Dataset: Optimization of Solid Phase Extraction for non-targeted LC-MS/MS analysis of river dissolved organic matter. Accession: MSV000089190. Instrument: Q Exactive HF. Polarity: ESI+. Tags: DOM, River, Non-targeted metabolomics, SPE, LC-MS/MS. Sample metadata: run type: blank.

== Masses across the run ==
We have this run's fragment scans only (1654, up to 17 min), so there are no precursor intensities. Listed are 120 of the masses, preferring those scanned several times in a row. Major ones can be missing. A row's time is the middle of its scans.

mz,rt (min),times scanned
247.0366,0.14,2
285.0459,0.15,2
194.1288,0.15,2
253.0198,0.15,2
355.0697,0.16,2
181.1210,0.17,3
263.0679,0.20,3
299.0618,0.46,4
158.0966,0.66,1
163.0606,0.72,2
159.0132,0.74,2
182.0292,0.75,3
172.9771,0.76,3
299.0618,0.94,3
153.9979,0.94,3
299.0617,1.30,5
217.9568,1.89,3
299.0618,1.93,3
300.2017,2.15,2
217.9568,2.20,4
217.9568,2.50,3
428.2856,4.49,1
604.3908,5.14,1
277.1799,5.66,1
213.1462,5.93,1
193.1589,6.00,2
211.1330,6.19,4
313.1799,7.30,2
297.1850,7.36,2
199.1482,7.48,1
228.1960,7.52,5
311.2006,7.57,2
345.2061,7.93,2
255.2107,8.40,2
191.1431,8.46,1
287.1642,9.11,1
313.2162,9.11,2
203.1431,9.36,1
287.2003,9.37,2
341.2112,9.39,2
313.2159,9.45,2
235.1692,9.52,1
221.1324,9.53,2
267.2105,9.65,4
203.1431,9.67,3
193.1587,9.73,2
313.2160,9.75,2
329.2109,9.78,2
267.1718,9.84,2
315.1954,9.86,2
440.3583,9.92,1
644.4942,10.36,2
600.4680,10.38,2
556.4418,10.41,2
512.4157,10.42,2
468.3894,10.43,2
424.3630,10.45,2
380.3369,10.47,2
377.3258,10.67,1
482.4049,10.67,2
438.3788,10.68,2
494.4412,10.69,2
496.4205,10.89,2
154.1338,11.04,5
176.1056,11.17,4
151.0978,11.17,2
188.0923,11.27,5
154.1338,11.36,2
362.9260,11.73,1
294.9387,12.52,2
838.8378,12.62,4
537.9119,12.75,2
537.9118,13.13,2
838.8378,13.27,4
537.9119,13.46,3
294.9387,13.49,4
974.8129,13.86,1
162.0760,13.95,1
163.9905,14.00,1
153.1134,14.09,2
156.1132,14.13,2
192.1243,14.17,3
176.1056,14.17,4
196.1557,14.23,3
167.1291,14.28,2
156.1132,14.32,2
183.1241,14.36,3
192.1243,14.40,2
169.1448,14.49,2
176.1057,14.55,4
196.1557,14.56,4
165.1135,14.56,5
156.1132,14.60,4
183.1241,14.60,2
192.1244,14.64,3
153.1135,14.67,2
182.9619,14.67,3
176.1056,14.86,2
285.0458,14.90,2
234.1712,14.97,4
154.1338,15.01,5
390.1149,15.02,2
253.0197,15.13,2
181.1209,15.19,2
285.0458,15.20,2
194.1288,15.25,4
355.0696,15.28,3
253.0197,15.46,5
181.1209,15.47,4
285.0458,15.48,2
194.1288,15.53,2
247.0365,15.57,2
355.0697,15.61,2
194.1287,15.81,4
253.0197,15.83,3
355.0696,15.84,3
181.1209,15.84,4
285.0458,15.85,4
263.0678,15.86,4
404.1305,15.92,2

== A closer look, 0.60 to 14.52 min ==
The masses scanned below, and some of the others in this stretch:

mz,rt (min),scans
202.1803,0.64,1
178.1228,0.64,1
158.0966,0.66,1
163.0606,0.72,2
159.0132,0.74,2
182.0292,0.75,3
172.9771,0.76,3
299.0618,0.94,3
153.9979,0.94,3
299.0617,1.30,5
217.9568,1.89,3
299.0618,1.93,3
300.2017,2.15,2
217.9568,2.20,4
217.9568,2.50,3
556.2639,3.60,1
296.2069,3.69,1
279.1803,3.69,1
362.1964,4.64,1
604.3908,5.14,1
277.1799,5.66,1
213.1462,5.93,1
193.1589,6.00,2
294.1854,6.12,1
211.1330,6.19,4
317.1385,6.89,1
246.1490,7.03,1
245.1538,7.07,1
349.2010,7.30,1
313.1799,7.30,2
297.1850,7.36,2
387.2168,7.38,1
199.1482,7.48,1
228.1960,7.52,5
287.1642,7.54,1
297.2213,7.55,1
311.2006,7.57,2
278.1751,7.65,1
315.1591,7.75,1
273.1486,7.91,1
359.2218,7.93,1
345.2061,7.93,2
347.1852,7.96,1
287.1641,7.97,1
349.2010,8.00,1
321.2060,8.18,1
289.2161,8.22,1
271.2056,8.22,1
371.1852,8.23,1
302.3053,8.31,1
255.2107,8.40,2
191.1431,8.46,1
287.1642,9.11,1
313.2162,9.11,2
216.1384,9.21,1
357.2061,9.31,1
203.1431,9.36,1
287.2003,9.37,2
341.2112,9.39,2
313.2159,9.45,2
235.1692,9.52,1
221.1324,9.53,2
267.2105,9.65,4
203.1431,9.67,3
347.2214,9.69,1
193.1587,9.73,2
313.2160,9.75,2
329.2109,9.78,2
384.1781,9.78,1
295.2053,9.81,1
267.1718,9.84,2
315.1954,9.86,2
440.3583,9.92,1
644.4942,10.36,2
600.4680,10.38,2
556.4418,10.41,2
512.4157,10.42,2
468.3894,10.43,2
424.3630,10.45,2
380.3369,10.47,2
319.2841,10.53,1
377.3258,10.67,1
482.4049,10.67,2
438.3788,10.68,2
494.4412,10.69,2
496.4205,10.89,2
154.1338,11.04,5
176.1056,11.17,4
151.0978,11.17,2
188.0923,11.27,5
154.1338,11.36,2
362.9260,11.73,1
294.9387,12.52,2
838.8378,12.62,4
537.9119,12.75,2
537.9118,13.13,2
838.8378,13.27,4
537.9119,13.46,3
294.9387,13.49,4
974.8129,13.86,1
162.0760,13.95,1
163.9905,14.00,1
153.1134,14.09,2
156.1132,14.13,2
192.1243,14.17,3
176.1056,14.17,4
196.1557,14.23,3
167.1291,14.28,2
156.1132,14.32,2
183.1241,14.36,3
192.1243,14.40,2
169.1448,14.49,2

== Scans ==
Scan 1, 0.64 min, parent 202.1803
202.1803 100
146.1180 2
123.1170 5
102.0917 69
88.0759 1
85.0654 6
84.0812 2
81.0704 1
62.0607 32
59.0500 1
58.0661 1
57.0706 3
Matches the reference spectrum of 4-Hydroxy-1-(2-hydroxyethyl)-2,2,6,6-tetramethylpiperidine. Formula C11H23NO2, ion [M+H]+, structure CC1(C)CC(O)CC(C)(C)N1CCO.
Peaks: 57.0706 C4H9+; 58.0661 C3H8N+; 59.0500 C3H7O+; 62.0607 C2H8NO+; 81.0704 C6H9+; 84.0812 C5H10N+ tetrahydropyridinium (piperidine type); 85.0654 C5H9O+; 88.0759 C4H10NO+; 102.0917 C5H12NO+; 123.1170 C9H15+; 146.1180 C7H16NO2+ loss of C4H8; 202.1803 precursor

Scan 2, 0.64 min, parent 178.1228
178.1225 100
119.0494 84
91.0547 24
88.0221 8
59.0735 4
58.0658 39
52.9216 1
Ion formula C11H16NO+; adduct and structure open. Likely class: Benzene and substituted derivatives.
Peaks: 58.0658 C3H8N+; 91.0547 C7H7+ loss of C4H9NO; 119.0494 C8H7O+ loss of C3H9N; 178.1225 precursor
Ranked candidates for C11H16NO [M]+: (3-formylphenyl)methyl-trimethylazanium, C[N+](C)(C)Cc1cccc(C=O)c1 (34%); (2-formylphenyl)methyl-trimethylazanium, C[N+](C)(C)Cc1ccccc1C=O (27%); trimethyl(phenacyl)azanium, C[N+](C)(C)CC(=O)c1ccccc1 (16%); (4-formylphenyl)methyl-trimethylazanium, C[N+](C)(C)Cc1ccc(C=O)cc1 (4%); not listed (19%)

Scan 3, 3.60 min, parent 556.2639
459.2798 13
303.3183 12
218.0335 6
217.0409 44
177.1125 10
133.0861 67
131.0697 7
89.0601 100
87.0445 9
Ion formula C20H46NO14S+; adduct and structure open.
Peaks: 87.0445 C4H7O2+; 89.0601 C4H9O2+; 131.0697 C6H11O3+; 133.0861 C6H13O3+; 177.1125 C8H17O4+; 217.0409 C8H11NO4S+•; 218.0335 C4H12NO7S+; 459.2798 C20H43O11+ loss of H3NO3S

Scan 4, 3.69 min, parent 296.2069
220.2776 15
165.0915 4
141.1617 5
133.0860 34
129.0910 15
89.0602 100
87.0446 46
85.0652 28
Ion formula C13H30NO6+; adduct and structure open.
Peaks: 85.0652 C5H9O+; 87.0446 C4H7O2+; 89.0602 C4H9O2+; 129.0910 C7H13O2+; 133.0860 C6H13O3+; 165.0915 C10H13O2+

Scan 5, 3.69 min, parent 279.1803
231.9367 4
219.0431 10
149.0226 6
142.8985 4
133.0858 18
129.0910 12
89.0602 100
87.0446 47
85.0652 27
Ion C13H27O6+, likely [M+H]+ of C13H26O6; structure open. Likely class: Organooxygen compounds.
Peaks: 85.0652 C5H9O+; 87.0446 C4H7O2+; 89.0602 C4H9O2+; 129.0910 C7H13O2+; 133.0858 C6H13O3+
Ranked candidates for C13H26O6 [M+H]+: C=CCOCCOCCOCCOCCOCCO (17%); C=C(C)OCCOCCOCCOCCOCCO (3%); not listed (80%)

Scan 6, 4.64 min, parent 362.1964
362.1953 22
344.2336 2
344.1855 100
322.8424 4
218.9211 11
Ion formula C20H28NO5+; adduct and structure open.
Peaks: 344.1855 C20H26NO4+ loss of H2O; 362.1953 precursor

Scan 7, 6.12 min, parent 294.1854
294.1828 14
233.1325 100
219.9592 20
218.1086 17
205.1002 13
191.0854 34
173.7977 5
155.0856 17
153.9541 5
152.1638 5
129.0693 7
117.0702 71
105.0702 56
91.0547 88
Ion formula C20H24NO+; adduct and structure open.
Peaks: 91.0547 C7H7+; 105.0702 C8H9+; 117.0702 C9H9+; 129.0693 C10H9+; 155.0856 C12H11+; 191.0854 C15H11+; 218.1086 C17H14+•; 233.1325 C18H17+ loss of C2H7NO; 294.1828 precursor

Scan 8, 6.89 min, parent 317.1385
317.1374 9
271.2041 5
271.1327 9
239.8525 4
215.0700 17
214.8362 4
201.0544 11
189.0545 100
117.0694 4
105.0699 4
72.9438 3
Ion C18H21O5+, likely [M+H]+ of C18H20O5; structure open.
Peaks: 105.0699 C8H9+; 189.0545 C11H9O3+; 201.0544 C12H9O3+; 215.0700 C13H11O3+; 271.1327 C17H19O3+ loss of CH2O2; 317.1374 precursor
Ranked candidates for C18H20O5 [M+H]+: CC1(C(=O)O)CCCC2(C)c3ccc(C(=O)O)cc3C(=O)CC12 (in silico) (15%); not listed (85%)

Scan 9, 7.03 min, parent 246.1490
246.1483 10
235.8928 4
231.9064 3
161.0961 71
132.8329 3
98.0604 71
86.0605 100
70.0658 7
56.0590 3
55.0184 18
Ion C15H20NO2+, likely [M+H]+ of C15H19NO2; structure open.
Peaks: 55.0184 C3H3O+; 70.0658 C4H8N+; 86.0605 C4H8NO+; 98.0604 C5H8NO+; 161.0961 C11H13O+ loss of C4H7NO; 246.1483 precursor

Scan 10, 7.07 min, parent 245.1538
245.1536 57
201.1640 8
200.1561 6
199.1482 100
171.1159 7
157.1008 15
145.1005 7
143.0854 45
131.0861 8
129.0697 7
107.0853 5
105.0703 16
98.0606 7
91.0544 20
Ion formula C16H21O2+; adduct and structure open.
Peaks: 91.0544 C7H7+; 105.0703 C8H9+; 107.0853 C8H11+; 129.0697 C10H9+; 131.0861 C10H11+; 143.0854 C11H11+; 145.1005 C11H13+; 157.1008 C12H13+ loss of C4H8O2; 199.1482 C15H19+ loss of CH2O2; 201.1640 C15H21+ loss of CO2; 245.1536 precursor
Ranked candidates: Fenestrel, CCC1C(c2ccccc2)=CCC(C(=O)O)C1C as [M+H]+ (35%); C=C1C(O)CCC2(C)CC3OC(=O)C4(CC4)C3CC12 as [M+H-H2O]+ (3%); not listed (62%)

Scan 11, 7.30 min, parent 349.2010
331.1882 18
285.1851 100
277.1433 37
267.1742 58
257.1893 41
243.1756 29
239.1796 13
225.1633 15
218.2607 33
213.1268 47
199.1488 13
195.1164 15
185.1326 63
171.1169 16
Ion C20H29O5+, likely [M+H]+ of C20H28O5; structure open.
Peaks: 171.1169 C13H15+; 185.1326 C14H17+; 199.1488 C15H19+; 213.1268 C15H17O+; 225.1633 C17H21+; 239.1796 C18H23+; 243.1756 C17H23O+; 267.1742 C19H23O+; 277.1433 C16H21O4+ loss of C4H8O; 285.1851 C19H25O2+ loss of CH2O2 + H2O

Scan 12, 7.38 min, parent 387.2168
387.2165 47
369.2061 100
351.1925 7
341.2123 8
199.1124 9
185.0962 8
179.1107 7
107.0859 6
Ion formula C23H31O5+; adduct and structure open.
Peaks: 107.0859 C8H11+; 185.0962 C13H13O+; 199.1124 C14H15O+; 341.2123 C22H29O3+ loss of CH2O2; 369.2061 C23H29O4+ loss of H2O; 387.2165 precursor

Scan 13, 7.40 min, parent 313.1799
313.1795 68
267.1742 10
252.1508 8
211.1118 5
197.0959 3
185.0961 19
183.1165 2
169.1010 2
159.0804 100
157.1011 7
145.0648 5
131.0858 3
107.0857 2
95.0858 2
Ion formula C20H25O3+; adduct and structure open. Likely class: Prenol lipids.
Peaks: 145.0648 C10H9O+; 157.1011 C12H13+; 159.0804 C11H11O+; 185.0961 C13H13O+; 211.1118 C15H15O+; 267.1742 C19H23O+ loss of CH2O2; 313.1795 precursor

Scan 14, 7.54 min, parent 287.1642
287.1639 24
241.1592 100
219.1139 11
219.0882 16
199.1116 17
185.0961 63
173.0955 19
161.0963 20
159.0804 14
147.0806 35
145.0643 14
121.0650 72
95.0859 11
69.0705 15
Ion formula C18H23O3+; adduct and structure open.
Peaks: 69.0705 C5H9+; 95.0859 C7H11+; 121.0650 C8H9O+; 145.0643 C10H9O+; 147.0806 C10H11O+; 159.0804 C11H11O+; 161.0963 C11H13O+; 173.0955 C12H13O+; 185.0961 C13H13O+; 199.1116 C14H15O+ loss of C4H8O2; 241.1592 C17H21O+ loss of CH2O2; 287.1639 precursor

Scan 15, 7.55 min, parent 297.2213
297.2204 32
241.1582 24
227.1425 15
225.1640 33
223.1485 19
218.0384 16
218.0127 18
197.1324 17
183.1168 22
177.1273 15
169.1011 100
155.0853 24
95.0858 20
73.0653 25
Ion formula C21H29O+; adduct and structure open.
Peaks: 73.0653 C4H9O+; 95.0858 C7H11+; 155.0853 C12H11+; 169.1011 C13H13+; 177.1273 C12H17O+; 183.1168 C14H15+; 197.1324 C15H17+; 223.1485 C17H19+ loss of C4H10O; 225.1640 C17H21+ loss of C4H8O; 227.1425 C16H19O+ loss of C5H10; 241.1582 C17H21O+ loss of C4H8; 297.2204 precursor

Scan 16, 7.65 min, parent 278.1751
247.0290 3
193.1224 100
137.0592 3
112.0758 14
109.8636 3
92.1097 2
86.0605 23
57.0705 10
Ion C16H24NO3+, likely [M+H]+ of C16H23NO3; structure open.
Peaks: 57.0705 C4H9+; 86.0605 C4H8NO+; 112.0758 C6H10NO+; 193.1224 C12H17O2+ loss of C4H7NO

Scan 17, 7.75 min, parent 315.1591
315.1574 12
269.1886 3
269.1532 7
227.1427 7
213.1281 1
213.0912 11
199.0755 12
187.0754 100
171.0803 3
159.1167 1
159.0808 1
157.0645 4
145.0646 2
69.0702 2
Ion formula C19H23O4+; adduct and structure open. Likely class: Prenol lipids.
Peaks: 157.0645 C11H9O+; 187.0754 C12H11O2+; 199.0755 C13H11O2+; 213.0912 C14H13O2+; 227.1427 C16H19O+ loss of C3H4O3; 269.1532 C18H21O2+ loss of CH2O2; 315.1574 precursor

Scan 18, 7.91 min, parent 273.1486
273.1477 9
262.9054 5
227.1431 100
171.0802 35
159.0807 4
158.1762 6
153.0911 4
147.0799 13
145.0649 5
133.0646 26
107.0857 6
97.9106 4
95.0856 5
Ion formula C17H21O3+; adduct and structure open.
Peaks: 95.0856 C7H11+; 107.0857 C8H11+; 133.0646 C9H9O+; 145.0649 C10H9O+; 147.0799 C10H11O+; 153.0911 C9H13O2+; 159.0807 C11H11O+; 171.0802 C12H11O+; 227.1431 C16H19O+ loss of CH2O2; 273.1477 precursor

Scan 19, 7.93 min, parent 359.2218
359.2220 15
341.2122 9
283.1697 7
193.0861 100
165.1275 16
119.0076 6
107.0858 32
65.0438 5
Ion formula C22H31O4+; adduct and structure open.
Peaks: 107.0858 C8H11+; 165.1275 C11H17O+; 193.0861 C11H13O3+; 283.1697 C19H23O2+ loss of C3H8O2; 341.2122 C22H29O3+ loss of H2O; 359.2220 precursor

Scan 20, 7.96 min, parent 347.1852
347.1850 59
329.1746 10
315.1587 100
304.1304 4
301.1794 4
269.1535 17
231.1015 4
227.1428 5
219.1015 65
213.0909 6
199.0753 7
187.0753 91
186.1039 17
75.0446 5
Ion formula C20H27O5+; adduct and structure open.
Peaks: 75.0446 C3H7O2+; 186.1039 C13H14O+•; 187.0753 C12H11O2+; 199.0753 C13H11O2+; 213.0909 C14H13O2+; 219.1015 C13H15O3+; 227.1428 C16H19O+; 231.1015 C14H15O3+; 269.1535 C18H21O2+ loss of C2H6O3; 301.1794 C19H25O3+ loss of CH2O2; 315.1587 C19H23O4+ loss of CH4O; 329.1746 C20H25O4+ loss of H2O; 347.1850 precursor

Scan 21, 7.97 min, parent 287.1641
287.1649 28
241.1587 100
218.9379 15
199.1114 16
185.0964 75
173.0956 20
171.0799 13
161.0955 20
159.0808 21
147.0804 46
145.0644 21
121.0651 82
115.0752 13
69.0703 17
Ion formula C18H23O3+; adduct and structure open.
Peaks: 69.0703 C5H9+; 115.0752 C6H11O2+; 121.0651 C8H9O+; 145.0644 C10H9O+; 147.0804 C10H11O+; 159.0808 C11H11O+; 161.0955 C11H13O+; 171.0799 C12H11O+; 173.0956 C12H13O+; 185.0964 C13H13O+; 199.1114 C14H15O+ loss of C4H8O2; 241.1587 C17H21O+ loss of CH2O2; 287.1649 precursor

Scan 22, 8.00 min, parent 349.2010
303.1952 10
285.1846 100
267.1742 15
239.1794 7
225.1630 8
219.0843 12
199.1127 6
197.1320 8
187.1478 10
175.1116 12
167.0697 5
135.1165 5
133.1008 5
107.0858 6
Ion C20H29O5+, likely [M+H]+ of C20H28O5; structure open.
Peaks: 107.0858 C8H11+; 133.1008 C10H13+; 135.1165 C10H15+; 167.0697 C9H11O3+; 175.1116 C12H15O+; 187.1478 C14H19+; 197.1320 C15H17+; 199.1127 C14H15O+; 239.1794 C18H23+; 267.1742 C19H23O+; 285.1846 C19H25O2+ loss of CH2O2 + H2O; 303.1952 C19H27O3+ loss of CH2O2

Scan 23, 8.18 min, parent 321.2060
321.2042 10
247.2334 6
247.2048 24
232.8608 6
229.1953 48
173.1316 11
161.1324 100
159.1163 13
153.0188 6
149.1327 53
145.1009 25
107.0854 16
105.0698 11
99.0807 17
Ion C19H29O4+, likely [M+H]+ of C19H28O4; structure open.
Peaks: 99.0807 C6H11O+; 105.0698 C8H9+; 107.0854 C8H11+; 145.1009 C11H13+; 149.1327 C11H17+; 153.0188 C7H5O4+; 159.1163 C12H15+; 161.1324 C12H17+; 229.1953 C17H25+ loss of C2H4O4; 321.2042 precursor

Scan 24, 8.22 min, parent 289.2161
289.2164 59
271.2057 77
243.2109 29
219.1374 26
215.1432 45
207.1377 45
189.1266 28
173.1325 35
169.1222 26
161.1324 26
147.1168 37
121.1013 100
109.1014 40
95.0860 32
Ion formula C19H29O2+; adduct and structure open.
Peaks: 95.0860 C7H11+; 109.1014 C8H13+; 121.1013 C9H13+; 147.1168 C11H15+; 161.1324 C12H17+; 169.1222 C10H17O2+; 173.1325 C13H17+; 207.1377 C13H19O2+ loss of C6H10; 215.1432 C15H19O+ loss of C4H10O; 219.1374 C14H19O2+ loss of C5H10; 243.2109 C18H27+ loss of CH2O2; 271.2057 C19H27O+ loss of H2O; 289.2164 precursor

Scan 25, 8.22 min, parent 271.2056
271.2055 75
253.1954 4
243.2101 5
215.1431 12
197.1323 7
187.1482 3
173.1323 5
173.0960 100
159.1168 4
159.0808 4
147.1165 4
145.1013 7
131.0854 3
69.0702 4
Ion formula C19H27O+; adduct and structure open.
Peaks: 145.1013 C11H13+; 147.1165 C11H15+; 173.0960 C12H13O+ loss of C7H14; 173.1323 C13H17+ loss of C6H10O; 197.1323 C15H17+ loss of C4H10O; 215.1431 C15H19O+ loss of C4H8; 253.1954 C19H25+ loss of H2O; 271.2055 precursor

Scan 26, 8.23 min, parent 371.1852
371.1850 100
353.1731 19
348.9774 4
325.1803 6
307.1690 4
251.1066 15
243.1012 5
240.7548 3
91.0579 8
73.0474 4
Losses from the precursor: CH2O2 to 325.1803, CH2O2 + H2O to 307.1690. Formula: undetermined. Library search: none.

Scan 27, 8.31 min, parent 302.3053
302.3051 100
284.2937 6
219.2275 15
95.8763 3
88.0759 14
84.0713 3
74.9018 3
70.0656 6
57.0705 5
Ion formula C18H40NO2+; adduct and structure open.

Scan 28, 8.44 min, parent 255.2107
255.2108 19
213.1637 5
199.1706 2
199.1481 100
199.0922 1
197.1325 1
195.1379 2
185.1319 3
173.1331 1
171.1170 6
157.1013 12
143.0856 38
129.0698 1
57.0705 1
Ion formula C19H27+; adduct and structure open.
Peaks: 143.0856 C11H11+; 157.1013 C12H13+ loss of C7H14; 171.1170 C13H15+ loss of C6H12; 199.1481 C15H19+ loss of C4H8; 213.1637 C16H21+ loss of C3H6; 255.2108 precursor

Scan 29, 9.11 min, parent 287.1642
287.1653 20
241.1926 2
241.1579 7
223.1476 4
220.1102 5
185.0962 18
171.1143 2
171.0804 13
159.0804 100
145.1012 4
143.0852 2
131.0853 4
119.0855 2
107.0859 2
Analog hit: 1,4a-dimethyl-9-oxo-7-propan-2-yl-3,4,10,10a-tetrahydro-2H-phenanthrene-1-carboxylic acid | CC(C)c1ccc2c(c1)C(=O)CC1C(C)(C(=O)O)CCCC21C | [M+H]+ | delta -28.0313 | -C2H4. That gives C18H22O3 ([M+H]+). The link is tentative.
Peaks: 107.0859 C8H11+; 119.0855 C9H11+; 131.0853 C10H11+; 145.1012 C11H13+; 159.0804 C11H11O+; 171.0804 C12H11O+; 185.0962 C13H13O+; 223.1476 C17H19+ loss of CH2O2 + H2O; 287.1653 precursor

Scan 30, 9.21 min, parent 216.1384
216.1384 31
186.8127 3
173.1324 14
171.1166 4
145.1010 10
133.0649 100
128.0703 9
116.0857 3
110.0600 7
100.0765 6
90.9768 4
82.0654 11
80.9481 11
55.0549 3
Ion C14H18NO+, likely [M+H]+ of C14H17NO; structure open.
Peaks: 82.0654 C5H8N+; 100.0765 C5H10NO+; 110.0600 C6H8NO+; 133.0649 C9H9O+ loss of C5H9N; 145.1010 C11H13+ loss of C3H5NO; 173.1324 C13H17+ loss of HNCO; 216.1384 precursor

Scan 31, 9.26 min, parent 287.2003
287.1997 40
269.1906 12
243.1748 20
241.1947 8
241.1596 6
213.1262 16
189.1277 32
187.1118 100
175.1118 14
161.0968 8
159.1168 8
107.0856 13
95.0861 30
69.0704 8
Ion formula C19H27O2+; adduct and structure open.
Peaks: 69.0704 C5H9+; 95.0861 C7H11+; 107.0856 C8H11+; 159.1168 C12H15+; 161.0968 C11H13O+; 175.1118 C12H15O+; 187.1118 C13H15O+; 189.1277 C13H17O+ loss of C6H10O; 241.1596 C17H21O+ loss of C2H6O; 241.1947 C18H25+ loss of CH2O2; 243.1748 C17H23O+ loss of C2H4O; 269.1906 C19H25O+ loss of H2O; 287.1997 precursor

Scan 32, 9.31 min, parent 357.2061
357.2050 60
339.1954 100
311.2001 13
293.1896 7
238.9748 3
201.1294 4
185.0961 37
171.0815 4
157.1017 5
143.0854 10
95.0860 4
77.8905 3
Ion formula C22H29O4+; adduct and structure open.
Peaks: 143.0854 C11H11+; 157.1017 C12H13+; 171.0815 C12H11O+; 185.0961 C13H13O+; 293.1896 C21H25O+ loss of CH2O2 + H2O; 311.2001 C21H27O2+ loss of CH2O2; 339.1954 C22H27O3+ loss of H2O; 357.2050 precursor

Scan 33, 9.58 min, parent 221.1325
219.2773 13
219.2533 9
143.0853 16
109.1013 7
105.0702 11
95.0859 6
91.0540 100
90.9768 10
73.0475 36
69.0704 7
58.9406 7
Ion formula C17H17+; adduct and structure open.
Peaks: 69.0704 C5H9+; 91.0540 C7H7+; 95.0859 C7H11+; 105.0702 C8H9+; 143.0853 C11H11+ loss of C6H6

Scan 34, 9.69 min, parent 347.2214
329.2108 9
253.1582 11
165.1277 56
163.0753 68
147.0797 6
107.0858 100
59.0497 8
Ion C21H31O4+, likely [M+H]+ of C21H30O4; structure open.
Peaks: 59.0497 C3H7O+; 107.0858 C8H11+; 147.0797 C10H11O+; 163.0753 C10H11O2+; 165.1277 C11H17O+; 253.1582 C18H21O+; 329.2108 C21H29O3+ loss of H2O

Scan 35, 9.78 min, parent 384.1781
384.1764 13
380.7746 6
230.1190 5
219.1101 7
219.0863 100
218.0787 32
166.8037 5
Ion C20H27NNaO5+, likely [M+Na]+ of C20H27NO5; structure open.
Peaks: 218.0787 C10H13NNaO3+; 219.0863 C10H14NNaO3+•; 384.1764 precursor
Ranked candidates for C20H27NO5 [M+Na]+: Carbocromen, CCOC(=O)COc1ccc2c(C)c(CCN(CC)CC)c(=O)oc2c1 (12%); not listed (88%)

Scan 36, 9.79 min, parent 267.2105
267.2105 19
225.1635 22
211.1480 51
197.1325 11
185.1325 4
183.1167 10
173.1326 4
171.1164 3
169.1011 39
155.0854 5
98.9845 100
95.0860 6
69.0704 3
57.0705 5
Ion formula C20H27+; adduct and structure open.
Peaks: 57.0705 C4H9+; 95.0860 C7H11+; 155.0854 C12H11+; 169.1011 C13H13+ loss of C7H14; 173.1326 C13H17+ loss of C7H10; 183.1167 C14H15+ loss of C6H12; 185.1325 C14H17+ loss of C6H10; 197.1325 C15H17+ loss of C5H10; 211.1480 C16H19+ loss of C4H8; 225.1635 C17H21+ loss of C3H6; 267.2105 precursor

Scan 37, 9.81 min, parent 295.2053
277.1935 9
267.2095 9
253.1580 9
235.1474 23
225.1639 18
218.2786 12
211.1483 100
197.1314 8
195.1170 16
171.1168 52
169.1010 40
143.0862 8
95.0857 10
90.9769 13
Ion formula C21H27O+; adduct and structure open.
Peaks: 95.0857 C7H11+; 143.0862 C11H11+; 169.1010 C13H13+; 171.1168 C13H15+; 195.1170 C15H15+; 211.1483 C16H19+ loss of C5H8O; 225.1639 C17H21+ loss of C4H6O

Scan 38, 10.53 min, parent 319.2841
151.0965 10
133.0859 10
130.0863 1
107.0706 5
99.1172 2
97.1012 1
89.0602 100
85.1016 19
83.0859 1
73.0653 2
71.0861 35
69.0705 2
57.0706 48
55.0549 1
Level 2: Triethylene Glycol Monododecyl Ether | C18H38O4 | [M+H]+ | O(CCCCCCCCCCCC)CCOCCOCCO Chain, branch and double-bond positions are not determined.
Peaks: 57.0706 C4H9+; 71.0861 C5H11+; 73.0653 C4H9O+; 85.1016 C6H13+; 97.1012 C7H13+; 99.1172 C7H15+; 107.0706 C4H11O3+; 151.0965 C6H15O4+

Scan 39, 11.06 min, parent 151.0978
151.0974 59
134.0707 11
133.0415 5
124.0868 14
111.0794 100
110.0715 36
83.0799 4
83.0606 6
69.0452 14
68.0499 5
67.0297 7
Ion formula C7H11N4+; adduct and structure open.
Peaks: 67.0297 C3H3N2+ loss of C4H8N2; 68.0499 C4H6N+ loss of C3H5N3; 69.0452 C3H5N2+ loss of C4H6N2; 83.0606 C4H7N2+ loss of C3H4N2; 110.0715 C5H8N3+ loss of C2H3N; 124.0868 C6H10N3+ loss of HCN; 134.0707 C7H8N3+ loss of NH3; 151.0974 precursor

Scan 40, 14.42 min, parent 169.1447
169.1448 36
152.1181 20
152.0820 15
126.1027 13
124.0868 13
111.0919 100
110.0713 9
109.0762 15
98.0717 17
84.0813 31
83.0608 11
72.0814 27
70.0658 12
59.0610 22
Ion formula C8H17N4+; adduct and structure open.
Peaks: 59.0610 C2H7N2+; 70.0658 C4H8N+ loss of C4H9N3; 72.0814 C4H10N+ loss of C4H7N3; 83.0608 C4H7N2+ loss of C4H10N2; 84.0813 C5H10N+ loss of C3H7N3; 98.0717 C4H8N3+ loss of C4H9N; 109.0762 C6H9N2+ loss of C2H8N2; 110.0713 C5H8N3+ loss of C3H9N; 111.0919 C6H11N2+ loss of C2H6N2; 124.0868 C6H10N3+ loss of C2H7N; 126.1027 C6H12N3+ loss of C2H5N; 152.1181 C8H14N3+ loss of NH3; 169.1448 precursor

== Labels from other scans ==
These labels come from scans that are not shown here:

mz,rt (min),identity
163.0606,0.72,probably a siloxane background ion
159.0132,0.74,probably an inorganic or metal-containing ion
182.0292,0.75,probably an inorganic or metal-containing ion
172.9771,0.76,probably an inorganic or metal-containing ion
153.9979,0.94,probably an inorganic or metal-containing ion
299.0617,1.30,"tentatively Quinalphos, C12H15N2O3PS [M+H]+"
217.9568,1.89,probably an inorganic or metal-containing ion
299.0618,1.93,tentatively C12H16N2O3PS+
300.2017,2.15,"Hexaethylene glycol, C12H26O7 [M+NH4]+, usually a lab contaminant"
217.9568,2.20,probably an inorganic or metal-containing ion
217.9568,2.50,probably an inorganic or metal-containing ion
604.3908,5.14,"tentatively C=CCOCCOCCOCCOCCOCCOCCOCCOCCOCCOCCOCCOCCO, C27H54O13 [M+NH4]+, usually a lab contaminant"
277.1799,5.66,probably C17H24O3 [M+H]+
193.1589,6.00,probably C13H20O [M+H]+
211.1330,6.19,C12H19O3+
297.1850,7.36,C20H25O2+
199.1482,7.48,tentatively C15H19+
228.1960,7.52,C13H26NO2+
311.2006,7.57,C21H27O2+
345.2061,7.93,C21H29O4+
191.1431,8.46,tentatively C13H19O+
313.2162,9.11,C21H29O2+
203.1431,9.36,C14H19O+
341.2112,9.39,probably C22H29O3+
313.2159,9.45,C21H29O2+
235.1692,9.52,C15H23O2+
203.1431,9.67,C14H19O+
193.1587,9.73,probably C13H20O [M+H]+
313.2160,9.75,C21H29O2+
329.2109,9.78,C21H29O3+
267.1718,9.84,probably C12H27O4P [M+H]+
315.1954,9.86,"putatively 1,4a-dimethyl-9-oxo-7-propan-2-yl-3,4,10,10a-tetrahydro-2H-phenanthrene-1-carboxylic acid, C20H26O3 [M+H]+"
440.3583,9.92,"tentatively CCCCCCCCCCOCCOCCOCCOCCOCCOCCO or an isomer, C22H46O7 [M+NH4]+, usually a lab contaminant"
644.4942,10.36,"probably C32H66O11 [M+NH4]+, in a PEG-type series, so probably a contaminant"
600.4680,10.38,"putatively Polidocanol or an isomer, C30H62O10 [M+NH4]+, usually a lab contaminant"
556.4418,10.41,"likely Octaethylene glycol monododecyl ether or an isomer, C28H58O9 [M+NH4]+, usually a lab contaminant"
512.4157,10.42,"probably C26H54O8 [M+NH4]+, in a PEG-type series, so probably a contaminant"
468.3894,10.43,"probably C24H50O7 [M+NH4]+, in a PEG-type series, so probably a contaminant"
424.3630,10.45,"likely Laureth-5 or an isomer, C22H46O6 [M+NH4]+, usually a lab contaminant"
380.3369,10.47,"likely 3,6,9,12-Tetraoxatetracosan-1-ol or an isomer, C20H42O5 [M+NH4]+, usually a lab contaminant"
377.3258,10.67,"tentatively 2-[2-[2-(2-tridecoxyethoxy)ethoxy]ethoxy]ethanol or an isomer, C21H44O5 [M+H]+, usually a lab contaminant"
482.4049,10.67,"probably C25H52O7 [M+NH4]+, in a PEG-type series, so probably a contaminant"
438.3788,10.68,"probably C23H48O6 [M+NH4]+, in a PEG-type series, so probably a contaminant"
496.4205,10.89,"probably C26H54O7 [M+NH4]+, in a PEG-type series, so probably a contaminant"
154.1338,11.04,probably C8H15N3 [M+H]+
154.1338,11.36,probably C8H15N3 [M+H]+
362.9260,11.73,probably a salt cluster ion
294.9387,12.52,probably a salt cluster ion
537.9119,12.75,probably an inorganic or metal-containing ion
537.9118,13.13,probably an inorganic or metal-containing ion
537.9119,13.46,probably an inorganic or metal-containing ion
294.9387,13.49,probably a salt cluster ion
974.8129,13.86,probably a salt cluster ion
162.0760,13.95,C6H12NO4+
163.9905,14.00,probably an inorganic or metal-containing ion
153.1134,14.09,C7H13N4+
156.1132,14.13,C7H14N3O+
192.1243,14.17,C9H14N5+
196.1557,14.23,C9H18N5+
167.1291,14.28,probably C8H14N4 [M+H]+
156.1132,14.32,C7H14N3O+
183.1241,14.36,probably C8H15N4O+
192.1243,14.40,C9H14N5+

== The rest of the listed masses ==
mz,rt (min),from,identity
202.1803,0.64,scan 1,"putatively 4-Hydroxy-1-(2-hydroxyethyl)-2,2,6,6-tetramethylpiperidine, C11H23NO2 [M+H]+, usually a lab contaminant"
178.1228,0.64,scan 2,C11H16NO+
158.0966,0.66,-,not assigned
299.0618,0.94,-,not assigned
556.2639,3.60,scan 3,C20H46NO14S+
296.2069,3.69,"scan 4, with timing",probably [M+NH4]+ of the molecule that gives 279.1803 (C13H26O6)
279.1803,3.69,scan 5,probably C13H26O6 [M+H]+
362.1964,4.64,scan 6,C20H28NO5+
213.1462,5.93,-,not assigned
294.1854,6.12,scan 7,C20H24NO+
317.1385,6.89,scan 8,probably C18H20O5 [M+H]+
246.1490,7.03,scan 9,probably C15H19NO2 [M+H]+
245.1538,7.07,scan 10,C16H21O2+
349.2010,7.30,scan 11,probably C20H28O5 [M+H]+
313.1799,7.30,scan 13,C20H25O3+
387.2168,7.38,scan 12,C23H31O5+
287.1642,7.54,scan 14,C18H23O3+
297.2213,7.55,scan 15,C21H29O+
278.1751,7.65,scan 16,probably C16H23NO3 [M+H]+
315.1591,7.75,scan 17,C19H23O4+
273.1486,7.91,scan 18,C17H21O3+
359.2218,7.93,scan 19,C22H31O4+
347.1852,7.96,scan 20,C20H27O5+
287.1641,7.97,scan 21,C18H23O3+
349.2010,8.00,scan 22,probably C20H28O5 [M+H]+
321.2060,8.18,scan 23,probably C19H28O4 [M+H]+
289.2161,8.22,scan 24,C19H29O2+
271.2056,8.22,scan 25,C19H27O+
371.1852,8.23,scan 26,not assigned
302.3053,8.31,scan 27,probably C18H40NO2+
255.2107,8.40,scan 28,C19H27+
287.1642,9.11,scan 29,probably C18H22O3 [M+H]+
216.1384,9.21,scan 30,probably C14H17NO [M+H]+
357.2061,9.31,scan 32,C22H29O4+
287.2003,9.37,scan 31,C19H27O2+
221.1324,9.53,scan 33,C17H17+
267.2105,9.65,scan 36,C20H27+
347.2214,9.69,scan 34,probably C21H30O4 [M+H]+
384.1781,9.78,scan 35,probably C20H27NO5 [M+Na]+
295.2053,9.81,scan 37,C21H27O+
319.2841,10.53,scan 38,"putatively Triethylene Glycol Monododecyl Ether or an isomer, C18H38O4 [M+H]+, usually a lab contaminant"
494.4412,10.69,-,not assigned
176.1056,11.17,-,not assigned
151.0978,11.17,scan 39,C7H11N4+
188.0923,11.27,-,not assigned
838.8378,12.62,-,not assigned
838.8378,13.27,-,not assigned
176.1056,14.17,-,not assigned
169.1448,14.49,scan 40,C8H17N4+

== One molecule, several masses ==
- At 3.69 min, 2 masses probably come from one molecule, C13H26O6: 279.1803 [M+H]+ and 296.2069 [M+NH4]+.